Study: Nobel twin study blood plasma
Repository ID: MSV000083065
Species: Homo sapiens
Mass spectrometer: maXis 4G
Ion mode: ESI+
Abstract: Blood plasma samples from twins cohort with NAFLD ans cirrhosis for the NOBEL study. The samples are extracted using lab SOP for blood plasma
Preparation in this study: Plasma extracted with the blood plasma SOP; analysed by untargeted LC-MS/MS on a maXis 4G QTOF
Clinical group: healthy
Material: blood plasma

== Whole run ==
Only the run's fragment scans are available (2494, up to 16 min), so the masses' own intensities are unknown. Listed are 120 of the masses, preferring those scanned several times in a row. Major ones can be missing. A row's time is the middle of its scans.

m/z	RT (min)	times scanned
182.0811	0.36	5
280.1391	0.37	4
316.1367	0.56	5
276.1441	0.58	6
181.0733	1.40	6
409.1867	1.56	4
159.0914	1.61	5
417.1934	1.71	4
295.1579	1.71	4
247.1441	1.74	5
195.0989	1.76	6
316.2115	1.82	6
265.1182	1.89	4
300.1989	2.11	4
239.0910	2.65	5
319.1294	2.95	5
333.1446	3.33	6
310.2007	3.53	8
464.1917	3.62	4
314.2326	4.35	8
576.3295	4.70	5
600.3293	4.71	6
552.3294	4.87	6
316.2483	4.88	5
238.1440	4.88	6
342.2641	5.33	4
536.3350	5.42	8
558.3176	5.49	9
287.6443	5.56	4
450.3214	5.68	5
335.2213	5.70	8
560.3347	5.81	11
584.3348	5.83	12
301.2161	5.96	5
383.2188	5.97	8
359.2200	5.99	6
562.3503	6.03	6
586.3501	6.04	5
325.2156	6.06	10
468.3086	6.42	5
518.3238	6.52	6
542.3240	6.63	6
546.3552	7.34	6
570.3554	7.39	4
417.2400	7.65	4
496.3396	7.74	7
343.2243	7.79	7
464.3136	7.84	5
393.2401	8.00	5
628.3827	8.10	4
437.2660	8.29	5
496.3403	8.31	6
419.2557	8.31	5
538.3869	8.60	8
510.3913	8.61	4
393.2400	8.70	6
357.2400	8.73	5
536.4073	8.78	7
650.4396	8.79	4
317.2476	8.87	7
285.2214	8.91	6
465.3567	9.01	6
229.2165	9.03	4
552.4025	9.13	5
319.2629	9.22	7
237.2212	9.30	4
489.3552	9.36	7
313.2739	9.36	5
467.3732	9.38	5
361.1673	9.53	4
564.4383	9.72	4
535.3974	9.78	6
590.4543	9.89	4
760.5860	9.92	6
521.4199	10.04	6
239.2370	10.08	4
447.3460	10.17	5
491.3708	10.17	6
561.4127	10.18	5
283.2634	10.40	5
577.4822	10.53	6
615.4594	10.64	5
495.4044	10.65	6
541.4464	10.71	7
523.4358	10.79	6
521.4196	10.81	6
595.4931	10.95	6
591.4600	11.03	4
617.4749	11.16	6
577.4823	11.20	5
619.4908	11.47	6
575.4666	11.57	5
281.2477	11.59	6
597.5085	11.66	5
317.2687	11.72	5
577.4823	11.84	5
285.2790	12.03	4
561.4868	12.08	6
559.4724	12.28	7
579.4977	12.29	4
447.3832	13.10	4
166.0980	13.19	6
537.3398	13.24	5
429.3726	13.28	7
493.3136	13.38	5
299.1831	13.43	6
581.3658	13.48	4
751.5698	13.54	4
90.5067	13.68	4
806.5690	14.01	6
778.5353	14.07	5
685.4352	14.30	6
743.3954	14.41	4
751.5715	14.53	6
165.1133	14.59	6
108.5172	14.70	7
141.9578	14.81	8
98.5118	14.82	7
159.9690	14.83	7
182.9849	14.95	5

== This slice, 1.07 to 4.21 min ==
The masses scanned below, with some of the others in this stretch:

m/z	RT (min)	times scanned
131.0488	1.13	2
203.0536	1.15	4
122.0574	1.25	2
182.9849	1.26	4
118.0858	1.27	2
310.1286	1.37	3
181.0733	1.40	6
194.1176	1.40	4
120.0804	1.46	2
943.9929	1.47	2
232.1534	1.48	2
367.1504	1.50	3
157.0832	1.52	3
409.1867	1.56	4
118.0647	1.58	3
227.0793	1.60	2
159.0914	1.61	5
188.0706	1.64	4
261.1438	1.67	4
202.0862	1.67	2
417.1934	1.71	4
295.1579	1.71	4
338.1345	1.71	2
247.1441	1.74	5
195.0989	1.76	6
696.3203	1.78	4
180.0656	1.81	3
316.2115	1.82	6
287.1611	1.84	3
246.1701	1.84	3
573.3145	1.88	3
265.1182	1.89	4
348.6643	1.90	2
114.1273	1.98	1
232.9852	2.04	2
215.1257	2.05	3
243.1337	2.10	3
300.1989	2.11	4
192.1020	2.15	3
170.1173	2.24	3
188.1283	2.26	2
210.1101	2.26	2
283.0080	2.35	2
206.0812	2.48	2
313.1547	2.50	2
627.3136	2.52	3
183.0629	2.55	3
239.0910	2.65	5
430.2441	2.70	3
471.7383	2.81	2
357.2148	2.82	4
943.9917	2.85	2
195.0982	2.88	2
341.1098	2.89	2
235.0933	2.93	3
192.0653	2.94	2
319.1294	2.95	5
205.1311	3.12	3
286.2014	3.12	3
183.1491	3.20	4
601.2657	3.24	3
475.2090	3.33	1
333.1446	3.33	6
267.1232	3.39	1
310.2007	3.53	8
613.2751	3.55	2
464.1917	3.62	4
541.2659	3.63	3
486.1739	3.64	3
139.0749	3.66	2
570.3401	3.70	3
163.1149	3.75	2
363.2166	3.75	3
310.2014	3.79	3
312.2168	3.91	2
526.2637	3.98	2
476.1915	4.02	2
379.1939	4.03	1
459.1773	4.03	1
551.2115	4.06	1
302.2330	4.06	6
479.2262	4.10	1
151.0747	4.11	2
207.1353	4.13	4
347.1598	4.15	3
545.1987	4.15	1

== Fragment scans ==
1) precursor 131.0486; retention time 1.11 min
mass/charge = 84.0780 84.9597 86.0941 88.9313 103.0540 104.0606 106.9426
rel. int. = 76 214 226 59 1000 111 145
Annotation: Composition C9H7O+; not identified further.
Peaks: 103.0540 = C8H7+ (CO lost)

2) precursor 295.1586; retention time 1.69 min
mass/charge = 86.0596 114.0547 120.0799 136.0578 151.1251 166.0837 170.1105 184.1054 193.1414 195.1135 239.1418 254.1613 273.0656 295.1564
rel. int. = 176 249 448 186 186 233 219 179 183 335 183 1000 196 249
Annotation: Small ions: 86.0596 C4H8NO+.

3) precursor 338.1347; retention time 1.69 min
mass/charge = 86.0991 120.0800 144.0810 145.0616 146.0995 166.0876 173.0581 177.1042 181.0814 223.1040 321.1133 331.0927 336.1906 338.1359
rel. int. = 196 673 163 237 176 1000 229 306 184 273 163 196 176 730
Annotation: Likely formula C15H19N3O6 ([M+H]+, ion C15H20N3O6+).

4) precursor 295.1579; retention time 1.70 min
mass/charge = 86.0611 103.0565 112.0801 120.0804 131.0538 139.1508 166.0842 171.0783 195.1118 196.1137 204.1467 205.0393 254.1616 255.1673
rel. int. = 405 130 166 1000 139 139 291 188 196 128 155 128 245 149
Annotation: Small ions: 120.0804 C8H10N+.

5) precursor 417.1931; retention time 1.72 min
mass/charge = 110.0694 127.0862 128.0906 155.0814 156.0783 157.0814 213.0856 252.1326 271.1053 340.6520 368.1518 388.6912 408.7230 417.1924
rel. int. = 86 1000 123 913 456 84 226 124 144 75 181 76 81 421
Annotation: Small ions: 155.0814 C7H11N2O2+, 127.0862 C6H11N2O+.

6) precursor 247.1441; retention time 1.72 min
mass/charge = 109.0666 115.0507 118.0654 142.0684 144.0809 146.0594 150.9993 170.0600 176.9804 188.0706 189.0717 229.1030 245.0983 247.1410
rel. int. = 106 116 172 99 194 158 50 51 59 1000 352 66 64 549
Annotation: Neutral losses: C3H9N to 188.0706. Small ions: 146.0594 C9H8NO+, 144.0809 C10H10N+.

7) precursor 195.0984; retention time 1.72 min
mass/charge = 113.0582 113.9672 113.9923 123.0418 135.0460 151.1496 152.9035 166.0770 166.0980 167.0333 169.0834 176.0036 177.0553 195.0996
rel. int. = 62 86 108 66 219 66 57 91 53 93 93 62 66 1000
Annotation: Tentative composition C9H16NaO3+. This scan alone may not settle the call.

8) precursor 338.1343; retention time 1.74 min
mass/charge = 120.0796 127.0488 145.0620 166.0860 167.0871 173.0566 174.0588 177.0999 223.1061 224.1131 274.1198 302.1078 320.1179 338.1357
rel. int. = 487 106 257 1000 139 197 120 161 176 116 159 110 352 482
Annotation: Tentative composition C15H20N3O6+. This scan alone may not settle the call.

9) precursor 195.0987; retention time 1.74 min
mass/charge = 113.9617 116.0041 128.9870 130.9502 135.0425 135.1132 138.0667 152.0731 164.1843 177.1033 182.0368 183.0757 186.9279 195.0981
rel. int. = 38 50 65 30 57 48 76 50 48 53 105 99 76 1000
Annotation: Tentative composition C9H16NaO3+. This scan alone may not settle the call.

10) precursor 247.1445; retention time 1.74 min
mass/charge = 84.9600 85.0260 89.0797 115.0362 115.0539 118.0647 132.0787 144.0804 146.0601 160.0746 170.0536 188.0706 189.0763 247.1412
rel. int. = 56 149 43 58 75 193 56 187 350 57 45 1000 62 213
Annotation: Composition C14H19N2O2+; not identified further. This scan alone may not settle the call.
Peaks: 115.0539 = C9H7+; 118.0647 = C8H8N+; 144.0804 = C10H10N+; 146.0601 = C9H8NO+; 160.0746 = C10H10NO+ (C4H9NO lost); 188.0706 = C11H10NO2+ (C3H9N lost); 247.1412 = C14H19N2O2+ precursor

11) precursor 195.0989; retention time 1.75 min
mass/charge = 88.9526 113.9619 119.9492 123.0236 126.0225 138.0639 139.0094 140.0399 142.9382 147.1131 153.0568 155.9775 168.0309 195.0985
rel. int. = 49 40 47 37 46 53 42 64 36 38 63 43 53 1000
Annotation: Tentative composition C9H16NaO3+. This scan alone may not settle the call.

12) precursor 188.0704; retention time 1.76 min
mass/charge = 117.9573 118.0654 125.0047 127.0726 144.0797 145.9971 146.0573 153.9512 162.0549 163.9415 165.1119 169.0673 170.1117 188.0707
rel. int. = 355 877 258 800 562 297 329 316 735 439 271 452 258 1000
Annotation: Tentative composition C11H10NO2+. May be an in-source fragment. Much of the strong signal is not assigned to this ion.

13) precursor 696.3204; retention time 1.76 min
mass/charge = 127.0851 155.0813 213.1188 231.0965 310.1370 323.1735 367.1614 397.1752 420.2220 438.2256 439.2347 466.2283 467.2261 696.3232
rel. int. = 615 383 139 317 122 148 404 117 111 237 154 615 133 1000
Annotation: Small ions: 155.0813 C7H11N2O2+.

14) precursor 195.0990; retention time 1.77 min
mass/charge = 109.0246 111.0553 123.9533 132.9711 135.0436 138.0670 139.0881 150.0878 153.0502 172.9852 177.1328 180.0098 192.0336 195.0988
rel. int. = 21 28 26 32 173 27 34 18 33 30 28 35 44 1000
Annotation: Tentative composition C9H16NaO3+. This scan alone may not settle the call.

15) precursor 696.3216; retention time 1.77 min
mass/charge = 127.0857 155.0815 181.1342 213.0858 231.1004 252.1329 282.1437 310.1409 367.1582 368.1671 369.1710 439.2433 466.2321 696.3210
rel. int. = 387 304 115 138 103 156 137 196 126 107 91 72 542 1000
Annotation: Small ions: 155.0815 C7H11N2O2+.

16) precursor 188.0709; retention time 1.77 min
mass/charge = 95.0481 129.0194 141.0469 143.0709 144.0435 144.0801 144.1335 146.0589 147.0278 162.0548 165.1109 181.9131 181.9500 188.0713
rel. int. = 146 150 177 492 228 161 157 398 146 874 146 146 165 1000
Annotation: Tentative composition C11H10NO2+. May be an in-source fragment.

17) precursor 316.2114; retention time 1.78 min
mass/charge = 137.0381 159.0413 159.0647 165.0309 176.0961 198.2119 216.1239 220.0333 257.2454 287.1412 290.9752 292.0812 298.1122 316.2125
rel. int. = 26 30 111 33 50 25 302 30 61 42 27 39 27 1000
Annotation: Tentative composition C16H30NO5+. This scan alone may not settle the call.

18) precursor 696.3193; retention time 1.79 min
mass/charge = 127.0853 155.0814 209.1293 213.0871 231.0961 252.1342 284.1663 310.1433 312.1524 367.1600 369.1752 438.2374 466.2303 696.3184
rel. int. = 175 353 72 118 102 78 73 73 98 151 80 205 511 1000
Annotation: Small ions: 155.0814 C7H11N2O2+.

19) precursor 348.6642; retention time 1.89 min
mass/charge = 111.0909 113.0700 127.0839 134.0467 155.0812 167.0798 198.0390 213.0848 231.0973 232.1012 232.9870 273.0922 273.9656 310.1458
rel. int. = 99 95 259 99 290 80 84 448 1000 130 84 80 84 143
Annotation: No annotation.

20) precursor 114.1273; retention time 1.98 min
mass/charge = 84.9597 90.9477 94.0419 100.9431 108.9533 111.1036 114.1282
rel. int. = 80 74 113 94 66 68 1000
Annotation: Composition C7H16N+; not identified further. This scan alone may not settle the call.

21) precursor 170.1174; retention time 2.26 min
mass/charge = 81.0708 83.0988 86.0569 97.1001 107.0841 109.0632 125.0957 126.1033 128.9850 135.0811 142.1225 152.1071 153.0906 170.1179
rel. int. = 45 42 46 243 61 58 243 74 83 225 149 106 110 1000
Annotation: Composition C9H16NO2+; not identified further.
Peaks: 97.1001 = C7H13+ (C2H3NO2 lost); 125.0957 = C8H13O+ (CH3NO lost); 135.0811 = C9H11O+ (H2O + NH3 lost); 142.1225 = C8H16NO+ (CO lost); 152.1071 = C9H14NO+ (H2O lost); 153.0906 = C9H13O2+ (NH3 lost); 170.1179 = C9H16NO2+ precursor
Structure candidates for C9H17NO3 [M+H-H2O]+, most likely first: 9-amino-9-oxononanoic acid, NC(=O)CCCCCCCC(=O)O (0.07); 8-amino-7-oxononanoic acid, CC(N)C(=O)CCCCCC(=O)O (0.05); other (0.88)

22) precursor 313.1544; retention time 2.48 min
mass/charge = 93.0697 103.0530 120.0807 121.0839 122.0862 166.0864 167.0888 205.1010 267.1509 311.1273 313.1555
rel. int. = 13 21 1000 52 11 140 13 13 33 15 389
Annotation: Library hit: Phe-Phe; C18H20N2O3; [M+H]+; NC(Cc1ccccc1)C(O)=NC(Cc1ccccc1)C(=O)O. A positional isomer or stereoisomer could give the same spectrum.
Peaks: 120.0807 = C8H10N+ phenylalanine immonium; 166.0864 = C9H12NO2+; 313.1555 = C18H21N2O3+ precursor

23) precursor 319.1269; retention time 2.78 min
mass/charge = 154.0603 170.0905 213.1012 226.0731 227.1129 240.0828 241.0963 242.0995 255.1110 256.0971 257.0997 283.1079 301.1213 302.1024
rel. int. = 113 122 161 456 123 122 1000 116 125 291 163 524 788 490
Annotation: Neutral losses: CH2O2 + H2O to 255.1110. Small ions: 154.0603 C6H8N3O2+.

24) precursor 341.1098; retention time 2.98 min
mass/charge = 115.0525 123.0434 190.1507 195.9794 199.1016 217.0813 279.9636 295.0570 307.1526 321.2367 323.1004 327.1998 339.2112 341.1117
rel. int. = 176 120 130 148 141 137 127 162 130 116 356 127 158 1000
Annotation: Tentative composition C16H18N2NaO5+. Another ion of the same compound would help confirm this.

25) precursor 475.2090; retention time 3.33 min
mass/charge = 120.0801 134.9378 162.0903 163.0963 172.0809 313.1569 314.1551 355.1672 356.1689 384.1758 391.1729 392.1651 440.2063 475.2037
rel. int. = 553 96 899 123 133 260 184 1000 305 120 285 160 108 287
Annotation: Neutral losses: C6H10O5 to 313.1569. Small ions: 120.0801 C8H10N+.

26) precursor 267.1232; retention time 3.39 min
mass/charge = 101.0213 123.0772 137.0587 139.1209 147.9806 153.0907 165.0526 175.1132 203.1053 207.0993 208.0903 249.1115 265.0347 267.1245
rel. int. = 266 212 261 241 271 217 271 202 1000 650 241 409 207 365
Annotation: Tentative composition C14H19O5+. Much of the strong signal is not assigned to this ion.

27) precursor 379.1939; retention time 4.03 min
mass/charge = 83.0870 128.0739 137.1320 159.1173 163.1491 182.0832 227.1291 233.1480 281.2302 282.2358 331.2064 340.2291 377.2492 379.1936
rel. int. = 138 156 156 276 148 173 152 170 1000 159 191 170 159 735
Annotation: Tentative composition C21H31O4S+. This scan alone may not settle the call. Much of the strong signal is not assigned to this ion.

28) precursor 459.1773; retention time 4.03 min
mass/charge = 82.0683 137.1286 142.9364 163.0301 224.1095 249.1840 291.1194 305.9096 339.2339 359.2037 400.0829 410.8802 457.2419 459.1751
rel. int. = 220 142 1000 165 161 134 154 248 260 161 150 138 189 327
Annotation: Tentative composition C26H28NaO6+. Another ion of the same compound would help confirm this. Much of the strong signal is not assigned to this ion.

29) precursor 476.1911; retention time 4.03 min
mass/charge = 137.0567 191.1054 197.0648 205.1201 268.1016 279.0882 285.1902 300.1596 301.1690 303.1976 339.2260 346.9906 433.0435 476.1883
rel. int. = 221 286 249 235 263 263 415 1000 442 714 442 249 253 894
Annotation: Tentative composition C24H30NO9+.

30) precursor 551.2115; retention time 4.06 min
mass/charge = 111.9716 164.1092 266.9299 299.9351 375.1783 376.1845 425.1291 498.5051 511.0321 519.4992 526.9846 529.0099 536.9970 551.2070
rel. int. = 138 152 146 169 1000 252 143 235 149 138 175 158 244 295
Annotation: Tentative composition C25H36NaO12+. This scan alone may not settle the call. Much of the strong signal is not assigned to this ion.

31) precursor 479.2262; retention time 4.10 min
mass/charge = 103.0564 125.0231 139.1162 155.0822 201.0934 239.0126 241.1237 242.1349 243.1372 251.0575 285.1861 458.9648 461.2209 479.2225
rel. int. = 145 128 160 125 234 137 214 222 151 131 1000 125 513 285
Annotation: Tentative composition C25H35O9+. This scan alone may not settle the call.

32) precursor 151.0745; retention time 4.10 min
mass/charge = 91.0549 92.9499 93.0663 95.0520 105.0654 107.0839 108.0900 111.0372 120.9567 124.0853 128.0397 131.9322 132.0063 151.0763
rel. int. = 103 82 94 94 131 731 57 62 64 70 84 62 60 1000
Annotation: Neutral losses: CO2 to 107.0839.

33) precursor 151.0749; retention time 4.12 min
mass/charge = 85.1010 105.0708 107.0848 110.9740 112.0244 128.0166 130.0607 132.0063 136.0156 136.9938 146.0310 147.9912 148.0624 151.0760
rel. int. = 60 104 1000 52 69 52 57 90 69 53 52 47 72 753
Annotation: Likely formula C9H10O2 ([M+H]+, ion C9H11O2+). This scan alone may not settle the call.
Peaks: 107.0848 = C8H11+ (CO2 lost); 151.0760 = C9H11O2+ precursor
Structure candidates for C9H10O2 [M+H]+, most likely first: 3,5-dimethylbenzoic acid, Cc1cc(C)cc(C(=O)O)c1 (0.30); 3,4-Dimethylbenzoic acid, Cc1ccc(C(=O)O)cc1C (0.16); 2,3-dimethylbenzoic acid, Cc1cccc(C(=O)O)c1C (0.08); other (0.46)

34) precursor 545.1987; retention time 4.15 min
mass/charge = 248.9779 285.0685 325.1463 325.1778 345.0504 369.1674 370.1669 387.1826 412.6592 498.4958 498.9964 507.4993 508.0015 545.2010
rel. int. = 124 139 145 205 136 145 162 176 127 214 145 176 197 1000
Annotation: Tentative composition C26H34NaO11+.

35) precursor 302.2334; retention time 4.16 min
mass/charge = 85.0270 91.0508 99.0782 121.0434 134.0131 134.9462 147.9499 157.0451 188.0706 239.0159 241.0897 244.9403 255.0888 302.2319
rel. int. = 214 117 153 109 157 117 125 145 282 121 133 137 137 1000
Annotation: Tentative composition C16H32NO4+. This scan alone may not settle the call. Much of the strong signal is not assigned to this ion.

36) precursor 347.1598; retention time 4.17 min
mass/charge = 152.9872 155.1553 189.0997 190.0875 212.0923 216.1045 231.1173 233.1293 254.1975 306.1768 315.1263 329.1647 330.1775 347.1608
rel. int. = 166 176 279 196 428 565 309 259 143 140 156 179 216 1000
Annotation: Composition C18H23N2O5+; not identified further. This scan alone may not settle the call.

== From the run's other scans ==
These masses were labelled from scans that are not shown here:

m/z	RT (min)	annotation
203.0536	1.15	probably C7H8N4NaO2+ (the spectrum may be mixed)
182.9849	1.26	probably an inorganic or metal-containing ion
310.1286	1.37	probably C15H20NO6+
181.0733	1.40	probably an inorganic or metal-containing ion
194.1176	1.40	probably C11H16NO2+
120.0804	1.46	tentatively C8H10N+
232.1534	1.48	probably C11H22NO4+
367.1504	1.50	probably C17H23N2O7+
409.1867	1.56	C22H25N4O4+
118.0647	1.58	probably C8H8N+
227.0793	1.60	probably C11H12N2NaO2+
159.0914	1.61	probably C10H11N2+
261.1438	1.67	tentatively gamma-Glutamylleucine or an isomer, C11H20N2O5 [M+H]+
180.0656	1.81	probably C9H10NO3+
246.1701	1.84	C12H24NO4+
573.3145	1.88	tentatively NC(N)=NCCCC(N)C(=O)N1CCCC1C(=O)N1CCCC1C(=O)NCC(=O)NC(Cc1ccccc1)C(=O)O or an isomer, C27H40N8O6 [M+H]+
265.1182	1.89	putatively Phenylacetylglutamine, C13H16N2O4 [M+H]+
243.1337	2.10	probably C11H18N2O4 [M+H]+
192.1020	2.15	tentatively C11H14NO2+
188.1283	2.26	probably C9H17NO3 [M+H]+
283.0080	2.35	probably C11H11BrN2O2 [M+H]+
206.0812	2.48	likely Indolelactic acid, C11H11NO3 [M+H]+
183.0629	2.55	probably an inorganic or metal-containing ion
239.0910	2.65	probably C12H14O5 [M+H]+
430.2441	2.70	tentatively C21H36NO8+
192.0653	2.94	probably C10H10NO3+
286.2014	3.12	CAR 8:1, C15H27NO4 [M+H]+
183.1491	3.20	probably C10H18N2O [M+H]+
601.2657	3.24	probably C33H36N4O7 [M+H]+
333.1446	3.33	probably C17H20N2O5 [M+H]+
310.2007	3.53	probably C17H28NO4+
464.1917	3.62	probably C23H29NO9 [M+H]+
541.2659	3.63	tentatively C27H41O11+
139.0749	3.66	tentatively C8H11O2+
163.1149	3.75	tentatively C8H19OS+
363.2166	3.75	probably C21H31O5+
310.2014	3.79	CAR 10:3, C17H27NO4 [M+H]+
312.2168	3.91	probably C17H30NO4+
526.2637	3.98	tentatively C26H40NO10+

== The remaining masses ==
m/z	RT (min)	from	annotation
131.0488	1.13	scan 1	C9H7O+
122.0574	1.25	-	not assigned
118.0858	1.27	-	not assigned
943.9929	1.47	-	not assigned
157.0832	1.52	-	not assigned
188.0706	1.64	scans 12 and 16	tentatively C11H10NO2+ (the spectrum may be mixed)
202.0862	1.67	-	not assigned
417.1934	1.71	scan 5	not assigned
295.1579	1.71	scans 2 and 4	not assigned
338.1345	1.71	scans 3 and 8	probably C15H19N3O6 [M+H]+
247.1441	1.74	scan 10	probably C14H19N2O2+
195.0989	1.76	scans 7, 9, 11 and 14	tentatively C9H16NaO3+
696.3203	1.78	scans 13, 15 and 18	not assigned
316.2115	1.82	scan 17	tentatively C16H30NO5+
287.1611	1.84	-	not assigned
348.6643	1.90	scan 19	not assigned
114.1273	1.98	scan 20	probably C7H16N+
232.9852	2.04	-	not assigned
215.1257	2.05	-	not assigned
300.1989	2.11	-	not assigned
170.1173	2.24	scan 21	C9H16NO2+
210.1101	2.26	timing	probably [M+Na]+ of the molecule that gives 188.1283 (C9H17NO3)
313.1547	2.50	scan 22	putatively Phe-Phe, C18H20N2O3 [M+H]+
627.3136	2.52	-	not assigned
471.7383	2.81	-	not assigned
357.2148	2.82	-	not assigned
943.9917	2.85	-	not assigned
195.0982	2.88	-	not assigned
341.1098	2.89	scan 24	tentatively C16H18N2NaO5+
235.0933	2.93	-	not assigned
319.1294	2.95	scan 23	not assigned
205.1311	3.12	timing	probably [M+Na]+ of the molecule that gives 183.1491 (C10H18N2O)
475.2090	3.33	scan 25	not assigned
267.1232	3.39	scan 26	tentatively C14H19O5+ (the spectrum may be mixed)
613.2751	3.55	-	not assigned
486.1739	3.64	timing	probably [M+Na]+ of the molecule that gives 464.1917 (C23H29NO9)
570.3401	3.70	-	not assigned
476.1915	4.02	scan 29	tentatively C24H30NO9+
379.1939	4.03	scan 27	tentatively C21H31O4S+ (the spectrum may be mixed)
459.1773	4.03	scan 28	tentatively C26H28NaO6+ (the spectrum may be mixed)
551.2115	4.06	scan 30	tentatively C25H36NaO12+ (the spectrum may be mixed)
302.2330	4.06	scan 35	tentatively C16H32NO4+ (the spectrum may be mixed)
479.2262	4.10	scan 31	tentatively C25H35O9+
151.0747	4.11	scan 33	probably C9H10O2 [M+H]+
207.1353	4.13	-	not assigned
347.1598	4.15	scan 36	probably C18H23N2O5+
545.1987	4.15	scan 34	tentatively C26H34NaO11+

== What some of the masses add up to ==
- At 2.26 min, 2 masses probably come from one molecule, C9H17NO3: 188.1283 [M+H]+ and 210.1101 [M+Na]+.
- At 3.20 min, 2 masses probably come from one molecule, C10H18N2O: 183.1491 [M+H]+ and 205.1311 [M+Na]+.
- At 3.62 min, 2 masses probably come from one molecule, C23H29NO9: 464.1917 [M+H]+ and 486.1739 [M+Na]+.